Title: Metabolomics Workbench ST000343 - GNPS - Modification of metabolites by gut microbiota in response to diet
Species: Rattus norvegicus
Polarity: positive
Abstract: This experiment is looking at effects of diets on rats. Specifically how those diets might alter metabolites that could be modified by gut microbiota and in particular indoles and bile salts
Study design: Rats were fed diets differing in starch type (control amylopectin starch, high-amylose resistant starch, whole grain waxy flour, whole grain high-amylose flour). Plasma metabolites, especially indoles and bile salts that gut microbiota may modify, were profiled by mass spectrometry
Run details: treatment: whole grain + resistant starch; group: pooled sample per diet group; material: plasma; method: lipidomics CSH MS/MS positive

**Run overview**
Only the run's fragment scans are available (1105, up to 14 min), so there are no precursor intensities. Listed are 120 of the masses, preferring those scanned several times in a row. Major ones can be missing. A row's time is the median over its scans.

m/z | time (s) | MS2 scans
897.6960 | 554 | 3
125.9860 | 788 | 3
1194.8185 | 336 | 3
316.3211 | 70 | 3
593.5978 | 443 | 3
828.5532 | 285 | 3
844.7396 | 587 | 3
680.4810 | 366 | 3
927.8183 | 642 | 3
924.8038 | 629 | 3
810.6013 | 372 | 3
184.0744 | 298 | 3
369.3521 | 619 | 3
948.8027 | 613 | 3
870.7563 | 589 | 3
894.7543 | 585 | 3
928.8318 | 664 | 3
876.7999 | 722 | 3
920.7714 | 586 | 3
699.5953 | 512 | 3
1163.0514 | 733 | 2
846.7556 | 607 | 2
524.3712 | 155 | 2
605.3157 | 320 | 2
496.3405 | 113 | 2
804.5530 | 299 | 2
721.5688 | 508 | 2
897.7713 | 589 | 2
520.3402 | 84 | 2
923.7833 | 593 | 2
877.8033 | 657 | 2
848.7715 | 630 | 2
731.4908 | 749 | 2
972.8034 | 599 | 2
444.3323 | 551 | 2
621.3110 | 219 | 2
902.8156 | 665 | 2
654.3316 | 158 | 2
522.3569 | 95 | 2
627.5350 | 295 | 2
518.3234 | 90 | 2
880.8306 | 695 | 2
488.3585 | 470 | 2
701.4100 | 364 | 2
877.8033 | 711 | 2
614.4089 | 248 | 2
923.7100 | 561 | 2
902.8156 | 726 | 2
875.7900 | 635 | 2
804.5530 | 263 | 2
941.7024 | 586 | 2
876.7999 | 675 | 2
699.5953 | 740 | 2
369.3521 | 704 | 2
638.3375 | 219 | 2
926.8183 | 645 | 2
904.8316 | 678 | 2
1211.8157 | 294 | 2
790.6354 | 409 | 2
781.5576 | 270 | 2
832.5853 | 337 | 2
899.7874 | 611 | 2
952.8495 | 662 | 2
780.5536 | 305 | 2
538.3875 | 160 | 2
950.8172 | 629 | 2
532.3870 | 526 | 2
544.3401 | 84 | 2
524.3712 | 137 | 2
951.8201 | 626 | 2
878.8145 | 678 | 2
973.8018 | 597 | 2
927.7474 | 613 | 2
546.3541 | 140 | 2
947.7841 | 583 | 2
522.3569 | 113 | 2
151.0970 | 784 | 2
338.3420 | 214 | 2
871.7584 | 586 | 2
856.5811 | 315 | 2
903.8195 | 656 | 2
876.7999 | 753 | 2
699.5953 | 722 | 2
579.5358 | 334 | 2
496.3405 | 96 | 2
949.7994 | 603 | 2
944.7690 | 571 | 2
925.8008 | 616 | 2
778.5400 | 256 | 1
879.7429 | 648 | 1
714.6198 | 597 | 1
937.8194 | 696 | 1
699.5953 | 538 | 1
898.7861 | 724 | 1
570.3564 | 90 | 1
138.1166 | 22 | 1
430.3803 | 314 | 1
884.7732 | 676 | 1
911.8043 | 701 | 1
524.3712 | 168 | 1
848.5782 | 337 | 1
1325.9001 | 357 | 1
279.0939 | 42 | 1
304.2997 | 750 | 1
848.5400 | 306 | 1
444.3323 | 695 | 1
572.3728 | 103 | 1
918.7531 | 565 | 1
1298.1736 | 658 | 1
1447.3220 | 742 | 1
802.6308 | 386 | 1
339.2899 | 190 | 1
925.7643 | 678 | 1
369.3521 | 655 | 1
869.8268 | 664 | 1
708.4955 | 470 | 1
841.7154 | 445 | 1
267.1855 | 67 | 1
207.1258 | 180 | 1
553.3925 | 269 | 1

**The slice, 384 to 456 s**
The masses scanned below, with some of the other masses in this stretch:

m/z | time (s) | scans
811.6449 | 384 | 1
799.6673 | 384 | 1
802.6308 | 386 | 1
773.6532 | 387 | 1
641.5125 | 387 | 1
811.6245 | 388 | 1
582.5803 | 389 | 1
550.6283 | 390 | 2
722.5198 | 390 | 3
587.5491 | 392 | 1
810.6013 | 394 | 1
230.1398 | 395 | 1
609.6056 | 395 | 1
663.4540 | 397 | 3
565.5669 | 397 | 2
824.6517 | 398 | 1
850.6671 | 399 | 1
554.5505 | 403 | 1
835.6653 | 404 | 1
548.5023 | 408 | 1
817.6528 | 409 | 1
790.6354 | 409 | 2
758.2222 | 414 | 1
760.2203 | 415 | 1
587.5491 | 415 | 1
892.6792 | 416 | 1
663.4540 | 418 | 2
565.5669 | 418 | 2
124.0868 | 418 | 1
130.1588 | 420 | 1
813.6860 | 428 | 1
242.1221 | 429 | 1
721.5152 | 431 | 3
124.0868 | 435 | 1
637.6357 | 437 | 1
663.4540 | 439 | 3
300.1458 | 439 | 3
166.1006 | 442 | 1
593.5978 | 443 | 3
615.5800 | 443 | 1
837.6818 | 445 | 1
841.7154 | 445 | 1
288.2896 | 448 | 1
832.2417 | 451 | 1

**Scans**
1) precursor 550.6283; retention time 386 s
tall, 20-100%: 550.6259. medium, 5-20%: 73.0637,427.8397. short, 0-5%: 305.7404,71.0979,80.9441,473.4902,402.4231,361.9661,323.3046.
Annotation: Likely inorganic or metal-containing ion.

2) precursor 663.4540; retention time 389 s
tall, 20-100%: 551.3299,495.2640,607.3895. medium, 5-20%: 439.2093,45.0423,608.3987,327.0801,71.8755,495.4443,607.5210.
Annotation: Neutral losses: C4H8 to 607.3895. Ion formula C42H64O4P+; adduct and structure open. This scan alone may not settle the call.

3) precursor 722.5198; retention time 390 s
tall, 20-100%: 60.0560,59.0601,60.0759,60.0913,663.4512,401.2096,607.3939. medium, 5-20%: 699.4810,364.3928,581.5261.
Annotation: No formula scored well. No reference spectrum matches.

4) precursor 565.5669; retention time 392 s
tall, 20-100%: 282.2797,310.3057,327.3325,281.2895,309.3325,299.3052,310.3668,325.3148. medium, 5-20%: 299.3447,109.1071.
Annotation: Ion formula C36H73N2O2+; adduct and structure open. Much of the strong signal is not assigned to this ion.

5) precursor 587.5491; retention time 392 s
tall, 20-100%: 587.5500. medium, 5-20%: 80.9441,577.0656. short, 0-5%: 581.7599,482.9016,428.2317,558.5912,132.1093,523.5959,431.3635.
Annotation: Tentative composition C36H72N2NaO2+. This ion alone may not settle the call.

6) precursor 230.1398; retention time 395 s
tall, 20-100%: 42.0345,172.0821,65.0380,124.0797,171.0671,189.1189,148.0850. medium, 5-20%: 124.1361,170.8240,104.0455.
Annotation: Tentative composition C12H16N5+. This spectrum alone may not be enough to confirm it. Much of the strong signal is not assigned to this ion.

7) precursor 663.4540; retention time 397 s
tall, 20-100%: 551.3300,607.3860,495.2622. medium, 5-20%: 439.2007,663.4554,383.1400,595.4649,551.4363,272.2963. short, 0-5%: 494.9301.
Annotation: Ion formula C42H64O4P+; adduct and structure open. This scan alone may not settle the call.

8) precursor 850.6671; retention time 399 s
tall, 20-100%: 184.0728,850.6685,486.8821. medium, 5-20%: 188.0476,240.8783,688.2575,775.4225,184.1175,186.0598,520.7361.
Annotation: Level 3: PC O-42:5 | C50H92NO7P | [M+H]+. Sum composition; the individual chains are not resolved.

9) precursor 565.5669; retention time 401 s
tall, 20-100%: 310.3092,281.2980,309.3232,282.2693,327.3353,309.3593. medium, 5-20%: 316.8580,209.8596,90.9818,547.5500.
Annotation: Assigned ions: 327.3353 C20H43N2O+, 310.3092 C20H40NO+. Ion formula C36H73N2O2+; adduct and structure open. Much of the strong signal is not assigned to this ion.

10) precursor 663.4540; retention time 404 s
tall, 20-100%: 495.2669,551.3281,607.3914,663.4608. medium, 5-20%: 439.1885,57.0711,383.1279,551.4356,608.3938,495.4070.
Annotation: Ion formula C42H64O4P+; adduct and structure open. Likely class: Organic phosphoric acids and derivatives. This scan alone may not settle the call.

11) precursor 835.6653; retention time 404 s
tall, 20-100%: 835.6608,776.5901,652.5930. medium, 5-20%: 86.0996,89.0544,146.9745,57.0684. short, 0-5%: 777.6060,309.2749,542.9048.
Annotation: Neutral losses: C3H9N to 776.5901. Fragment formulas: 776.5901 C44H84NNaO6P+, 309.2749 C18H38NaO2+. C47H93N2NaO6P+; most likely C47H93N2O6P as [M+Na]+. No structure assigned.

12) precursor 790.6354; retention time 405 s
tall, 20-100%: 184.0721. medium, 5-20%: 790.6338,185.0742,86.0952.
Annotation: Fragment formulas: 184.0721 C5H15NO4P+, 86.0952 C5H12N+. Lipid: PC 36:0 (C44H88NO8P, [M+H]+). Only the total of carbons and double bonds is known.

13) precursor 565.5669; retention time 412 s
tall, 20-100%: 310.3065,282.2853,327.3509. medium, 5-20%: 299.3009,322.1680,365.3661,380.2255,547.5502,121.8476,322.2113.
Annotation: Tentative composition C36H73N2O2+. Much of the strong signal is not assigned to this ion.

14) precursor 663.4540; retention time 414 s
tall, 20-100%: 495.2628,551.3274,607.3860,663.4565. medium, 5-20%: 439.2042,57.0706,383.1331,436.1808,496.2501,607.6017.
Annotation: [M+H]+ of C42H63O4P, probably Tris(2,4-di-tert-butylphenyl)phosphate, CC(C)(C)c1ccc(OP(=O)(Oc2ccc(C(C)(C)C)cc2C(C)(C)C)Oc2ccc(C(C)(C)C)cc2C(C)(C)C)c(C(C)(C)C)c1. This scan alone may not settle the call.
Possible structures for C42H63O4P [M+H]+ (probability):
  Tris(2,4-di-tert-butylphenyl)phosphate, CC(C)(C)c1ccc(OP(=O)(Oc2ccc(C(C)(C)C)cc2C(C)(C)C)Oc2ccc(C(C)(C)C)cc2C(C)(C)C)c(C(C)(C)C)c1, p=0.74
  tris(3,5-ditert-butylphenyl) phosphate, CC(C)(C)c1cc(OP(=O)(Oc2cc(C(C)(C)C)cc(C(C)(C)C)c2)Oc2cc(C(C)(C)C)cc(C(C)(C)C)c2)cc(C(C)(C)C)c1, p=0.04
  none of these, p=0.22

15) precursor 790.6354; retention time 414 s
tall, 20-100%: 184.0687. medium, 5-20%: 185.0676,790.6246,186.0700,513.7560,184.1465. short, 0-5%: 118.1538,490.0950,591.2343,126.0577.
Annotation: Ion formula C44H89NO8P+; adduct and structure open. This scan alone may not settle the call. Much of the strong signal is not assigned to this ion.

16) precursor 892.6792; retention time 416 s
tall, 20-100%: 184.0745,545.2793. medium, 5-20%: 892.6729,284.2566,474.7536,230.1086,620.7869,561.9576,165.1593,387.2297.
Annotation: C52H95NO8P+; most likely C52H94NO8P as [M+H]+. No structure assigned. Likely class: Glycerophospholipids.

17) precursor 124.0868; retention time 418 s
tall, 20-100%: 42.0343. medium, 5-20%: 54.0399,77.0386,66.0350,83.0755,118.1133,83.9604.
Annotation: C6H10N3+; most likely C6H9N3 as [M+H]+. No structure assigned.
Possible structures for C6H9N3 [M+H]+ (probability):
  2-amino-4,6-dimethylpyrimidine, Cc1cc(C)nc(N)n1, p=0.21
  none of these, p=0.79

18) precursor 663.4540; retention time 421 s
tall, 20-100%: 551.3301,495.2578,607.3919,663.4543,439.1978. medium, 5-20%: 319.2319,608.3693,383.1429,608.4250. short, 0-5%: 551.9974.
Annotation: Ion formula C42H64O4P+; adduct and structure open. This scan alone may not settle the call.

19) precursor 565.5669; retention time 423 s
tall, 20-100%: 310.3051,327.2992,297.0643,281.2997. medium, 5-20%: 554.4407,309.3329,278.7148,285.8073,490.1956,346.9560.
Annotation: Tentative composition C36H73N2O2+. Much of the strong signal is not assigned to this ion.

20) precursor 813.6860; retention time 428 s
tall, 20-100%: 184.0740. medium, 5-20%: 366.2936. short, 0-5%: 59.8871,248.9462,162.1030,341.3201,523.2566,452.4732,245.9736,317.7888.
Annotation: Lipid: SM 42:2;O2 (C47H93N2O6P, [M+H]+). Sum composition; the individual chains are not resolved.

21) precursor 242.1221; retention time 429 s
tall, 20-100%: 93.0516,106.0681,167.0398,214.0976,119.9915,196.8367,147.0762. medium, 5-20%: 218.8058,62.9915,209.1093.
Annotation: Tentative composition C12H20NO2S+. This scan alone may not settle the call. Much of the strong signal is not assigned to this ion.

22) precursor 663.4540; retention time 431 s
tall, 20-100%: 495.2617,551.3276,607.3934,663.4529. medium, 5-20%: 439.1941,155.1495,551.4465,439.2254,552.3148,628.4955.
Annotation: Ion formula C42H64O4P+; adduct and structure open. This scan alone may not settle the call.

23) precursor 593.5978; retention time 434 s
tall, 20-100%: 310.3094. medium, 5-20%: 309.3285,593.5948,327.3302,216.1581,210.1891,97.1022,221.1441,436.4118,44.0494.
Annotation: Fragment formulas: 310.3094 C20H40NO+, 44.0494 C2H6N+. C38H77N2O2+; most likely C38H76N2O2 as [M+H]+. No structure assigned. Likely class: Fatty Acyls.
Possible structures for C38H76N2O2 [M+H]+ (probability):
  CCCCCCCCCCCCCCCCCC(=O)NCCNC(=O)CCCCCCCCCCCCCCCCC, p=0.43
  CC(C)CCCCCCCCCCCCCCC(=O)NCCNC(=O)CCCCCCCCCCCCCCC(C)C, p=0.09
  none of these, p=0.48

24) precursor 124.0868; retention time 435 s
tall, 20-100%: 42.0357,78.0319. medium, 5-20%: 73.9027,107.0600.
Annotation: Neutral losses: NH3 to 107.0600. Ion formula C6H10N3+; adduct and structure open. This scan alone may not settle the call. Much of the strong signal is not assigned to this ion.

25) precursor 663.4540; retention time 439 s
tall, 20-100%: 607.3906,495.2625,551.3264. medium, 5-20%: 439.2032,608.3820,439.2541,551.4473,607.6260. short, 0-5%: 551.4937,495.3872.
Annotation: Assigned ions: 607.3906 C38H56O4P+, 551.3264 C34H48O4P+, 495.2625 C30H40O4P+, 439.2032 C26H32O4P+. Best structure, with high confidence: Tris(2,4-di-tert-butylphenyl)phosphate, CC(C)(C)c1ccc(OP(=O)(Oc2ccc(C(C)(C)C)cc2C(C)(C)C)Oc2ccc(C(C)(C)C)cc2C(C)(C)C)c(C(C)(C)C)c1 (C42H63O4P, [M+H]+). Likely class: Organic phosphoric acids and derivatives.
Possible structures for C42H63O4P [M+H]+ (probability):
  Tris(2,4-di-tert-butylphenyl)phosphate, CC(C)(C)c1ccc(OP(=O)(Oc2ccc(C(C)(C)C)cc2C(C)(C)C)Oc2ccc(C(C)(C)C)cc2C(C)(C)C)c(C(C)(C)C)c1, p=0.91
  none of these, p=0.09

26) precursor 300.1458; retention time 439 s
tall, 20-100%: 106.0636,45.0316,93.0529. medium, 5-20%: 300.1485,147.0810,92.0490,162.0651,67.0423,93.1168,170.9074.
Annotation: No formula scored well. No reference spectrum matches.

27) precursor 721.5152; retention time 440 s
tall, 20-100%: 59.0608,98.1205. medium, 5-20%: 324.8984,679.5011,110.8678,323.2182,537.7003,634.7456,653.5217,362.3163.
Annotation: Neutral losses: C2H2O to 679.5011. No formula scored well. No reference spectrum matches.

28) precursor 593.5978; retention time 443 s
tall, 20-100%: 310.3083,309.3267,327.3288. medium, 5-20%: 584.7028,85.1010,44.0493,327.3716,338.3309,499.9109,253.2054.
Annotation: Fragment formulas: 310.3083 C20H40NO+, 309.3267 C20H41N2+, 85.1010 C6H13+, 44.0493 C2H6N+. [M+H]+ of C38H76N2O2; a weak lead is CCCCCCCCCCCCCCCCCC(=O)NCCNC(=O)CCCCCCCCCCCCCCCCC or something close to it. Likely class: Fatty Acyls.

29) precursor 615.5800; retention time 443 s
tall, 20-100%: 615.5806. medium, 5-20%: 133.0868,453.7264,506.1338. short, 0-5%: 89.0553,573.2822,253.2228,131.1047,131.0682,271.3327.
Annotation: Elutes with scan 28, and together they fit one molecule, C38H76N2O2, as [M+H]+ there and [M+Na]+ here. So this ion is probably C38H76N2NaO2+.

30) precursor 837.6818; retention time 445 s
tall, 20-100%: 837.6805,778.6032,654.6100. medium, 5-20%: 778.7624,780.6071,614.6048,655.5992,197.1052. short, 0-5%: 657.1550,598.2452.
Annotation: Neutral losses: C3H9N to 778.6032. C47H95N2NaO6P+; most likely C47H95N2O6P as [M+Na]+. No structure assigned. Likely class: Sphingolipids.

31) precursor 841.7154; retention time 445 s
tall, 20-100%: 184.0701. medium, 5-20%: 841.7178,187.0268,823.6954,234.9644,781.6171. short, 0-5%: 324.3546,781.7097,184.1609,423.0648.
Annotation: Tentative composition C49H98N2O6P+.

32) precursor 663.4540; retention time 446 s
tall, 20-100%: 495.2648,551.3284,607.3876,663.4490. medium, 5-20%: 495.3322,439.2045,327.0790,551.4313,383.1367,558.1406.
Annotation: Neutral losses: C4H8 to 607.3876. [M+H]+ of C42H63O4P; a weak lead is Tris(2,4-di-tert-butylphenyl)phosphate, CC(C)(C)c1ccc(OP(=O)(Oc2ccc(C(C)(C)C)cc2C(C)(C)C)Oc2ccc(C(C)(C)C)cc2C(C)(C)C)c(C(C)(C)C)c1 or something close to it. This scan alone may not settle the call.
Possible structures for C42H63O4P [M+H]+ (probability):
  Tris(2,4-di-tert-butylphenyl)phosphate, CC(C)(C)c1ccc(OP(=O)(Oc2ccc(C(C)(C)C)cc2C(C)(C)C)Oc2ccc(C(C)(C)C)cc2C(C)(C)C)c(C(C)(C)C)c1, p=0.38
  tris(2,3-ditert-butylphenyl) phosphate, CC(C)(C)c1cccc(OP(=O)(Oc2cccc(C(C)(C)C)c2C(C)(C)C)Oc2cccc(C(C)(C)C)c2C(C)(C)C)c1C(C)(C)C, p=0.04
  none of these, p=0.58

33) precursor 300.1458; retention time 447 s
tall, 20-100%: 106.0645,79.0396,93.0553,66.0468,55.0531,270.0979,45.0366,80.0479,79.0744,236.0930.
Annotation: No formula scored well. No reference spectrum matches.

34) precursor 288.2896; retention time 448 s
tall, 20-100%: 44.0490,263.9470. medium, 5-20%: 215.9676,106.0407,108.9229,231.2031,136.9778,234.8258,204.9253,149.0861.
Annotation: Formula candidates: C17H38NO2+, score 0.16. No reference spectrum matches.

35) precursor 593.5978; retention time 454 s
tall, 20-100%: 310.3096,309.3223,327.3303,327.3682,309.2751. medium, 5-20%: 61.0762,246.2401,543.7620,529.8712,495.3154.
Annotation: Assigned product ions: 310.3096 C20H40NO+, 61.0762 C2H9N2+. C38H77N2O2+; most likely C38H76N2O2 as [M+H]+. No structure assigned. Much of the strong signal is not assigned to this ion.

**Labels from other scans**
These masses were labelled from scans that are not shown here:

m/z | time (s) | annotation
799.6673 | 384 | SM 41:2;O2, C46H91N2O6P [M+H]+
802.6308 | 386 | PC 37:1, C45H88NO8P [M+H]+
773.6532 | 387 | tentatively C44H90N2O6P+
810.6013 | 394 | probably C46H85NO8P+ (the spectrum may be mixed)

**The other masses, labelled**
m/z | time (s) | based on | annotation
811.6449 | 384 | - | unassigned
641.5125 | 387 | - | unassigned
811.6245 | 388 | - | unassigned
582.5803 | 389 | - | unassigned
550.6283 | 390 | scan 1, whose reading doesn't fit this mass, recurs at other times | unassigned (perhaps background, or a peak's tail)
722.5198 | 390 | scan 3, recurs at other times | unassigned (perhaps background, or a peak's tail)
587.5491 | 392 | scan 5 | tentatively C36H72N2NaO2+
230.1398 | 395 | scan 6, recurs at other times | tentatively C12H16N5+ (the spectrum may be mixed) (perhaps background, or a peak's tail)
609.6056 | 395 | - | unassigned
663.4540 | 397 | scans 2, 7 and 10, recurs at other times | probably C42H64O4P+ (perhaps background, or a peak's tail)
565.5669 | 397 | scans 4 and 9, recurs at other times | probably C36H73N2O2+ (the spectrum may be mixed) (perhaps background, or a peak's tail)
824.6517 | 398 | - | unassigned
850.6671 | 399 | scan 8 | PC O-42:5, C50H92NO7P [M+H]+
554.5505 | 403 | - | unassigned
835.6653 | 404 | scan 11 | probably C47H93N2O6P [M+Na]+
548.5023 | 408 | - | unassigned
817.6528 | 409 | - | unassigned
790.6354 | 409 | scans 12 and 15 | PC 36:0, C44H88NO8P [M+H]+
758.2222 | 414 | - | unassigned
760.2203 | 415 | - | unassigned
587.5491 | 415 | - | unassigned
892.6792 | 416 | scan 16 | probably C52H94NO8P [M+H]+
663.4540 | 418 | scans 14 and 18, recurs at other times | likely Tris(2,4-di-tert-butylphenyl)phosphate, C42H63O4P [M+H]+, usually a lab contaminant (perhaps background, or a peak's tail)
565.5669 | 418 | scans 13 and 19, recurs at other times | tentatively C36H73N2O2+ (the spectrum may be mixed) (perhaps background, or a peak's tail)
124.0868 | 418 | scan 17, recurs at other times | probably C6H9N3 [M+H]+ (perhaps background, or a peak's tail)
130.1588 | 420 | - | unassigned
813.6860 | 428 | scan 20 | SM 42:2;O2, C47H93N2O6P [M+H]+
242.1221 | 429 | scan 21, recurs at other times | tentatively C12H20NO2S+ (the spectrum may be mixed) (perhaps background, or a peak's tail)
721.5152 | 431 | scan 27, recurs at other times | unassigned (perhaps background, or a peak's tail)
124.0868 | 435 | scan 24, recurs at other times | probably C6H10N3+ (the spectrum may be mixed) (perhaps background, or a peak's tail)
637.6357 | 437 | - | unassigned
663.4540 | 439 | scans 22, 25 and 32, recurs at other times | Tris(2,4-di-tert-butylphenyl)phosphate, C42H63O4P [M+H]+, usually a lab contaminant (perhaps background, or a peak's tail)
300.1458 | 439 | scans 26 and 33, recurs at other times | unassigned (perhaps background, or a peak's tail)
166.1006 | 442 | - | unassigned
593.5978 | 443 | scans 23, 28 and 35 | tentatively CCCCCCCCCCCCCCCCCC(=O)NCCNC(=O)CCCCCCCCCCCCCCCCC or an isomer, C38H76N2O2 [M+H]+, usually a lab contaminant
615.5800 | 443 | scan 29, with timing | probably [M+Na]+ of the molecule that gives 593.5978 (C38H76N2O2), usually a lab contaminant
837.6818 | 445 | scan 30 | probably C47H95N2O6P [M+Na]+
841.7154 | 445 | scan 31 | tentatively C49H98N2O6P+
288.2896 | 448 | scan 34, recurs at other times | unassigned (perhaps background, or a peak's tail)
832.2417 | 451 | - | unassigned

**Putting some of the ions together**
- At 443 s, 2 masses probably come from one molecule, tentatively CCCCCCCCCCCCCCCCCC(=O)NCCNC(=O)CCCCCCCCCCCCCCCCC or an isomer (C38H76N2O2), usually a lab contaminant: 593.5978 [M+H]+ and 615.5800 [M+Na]+.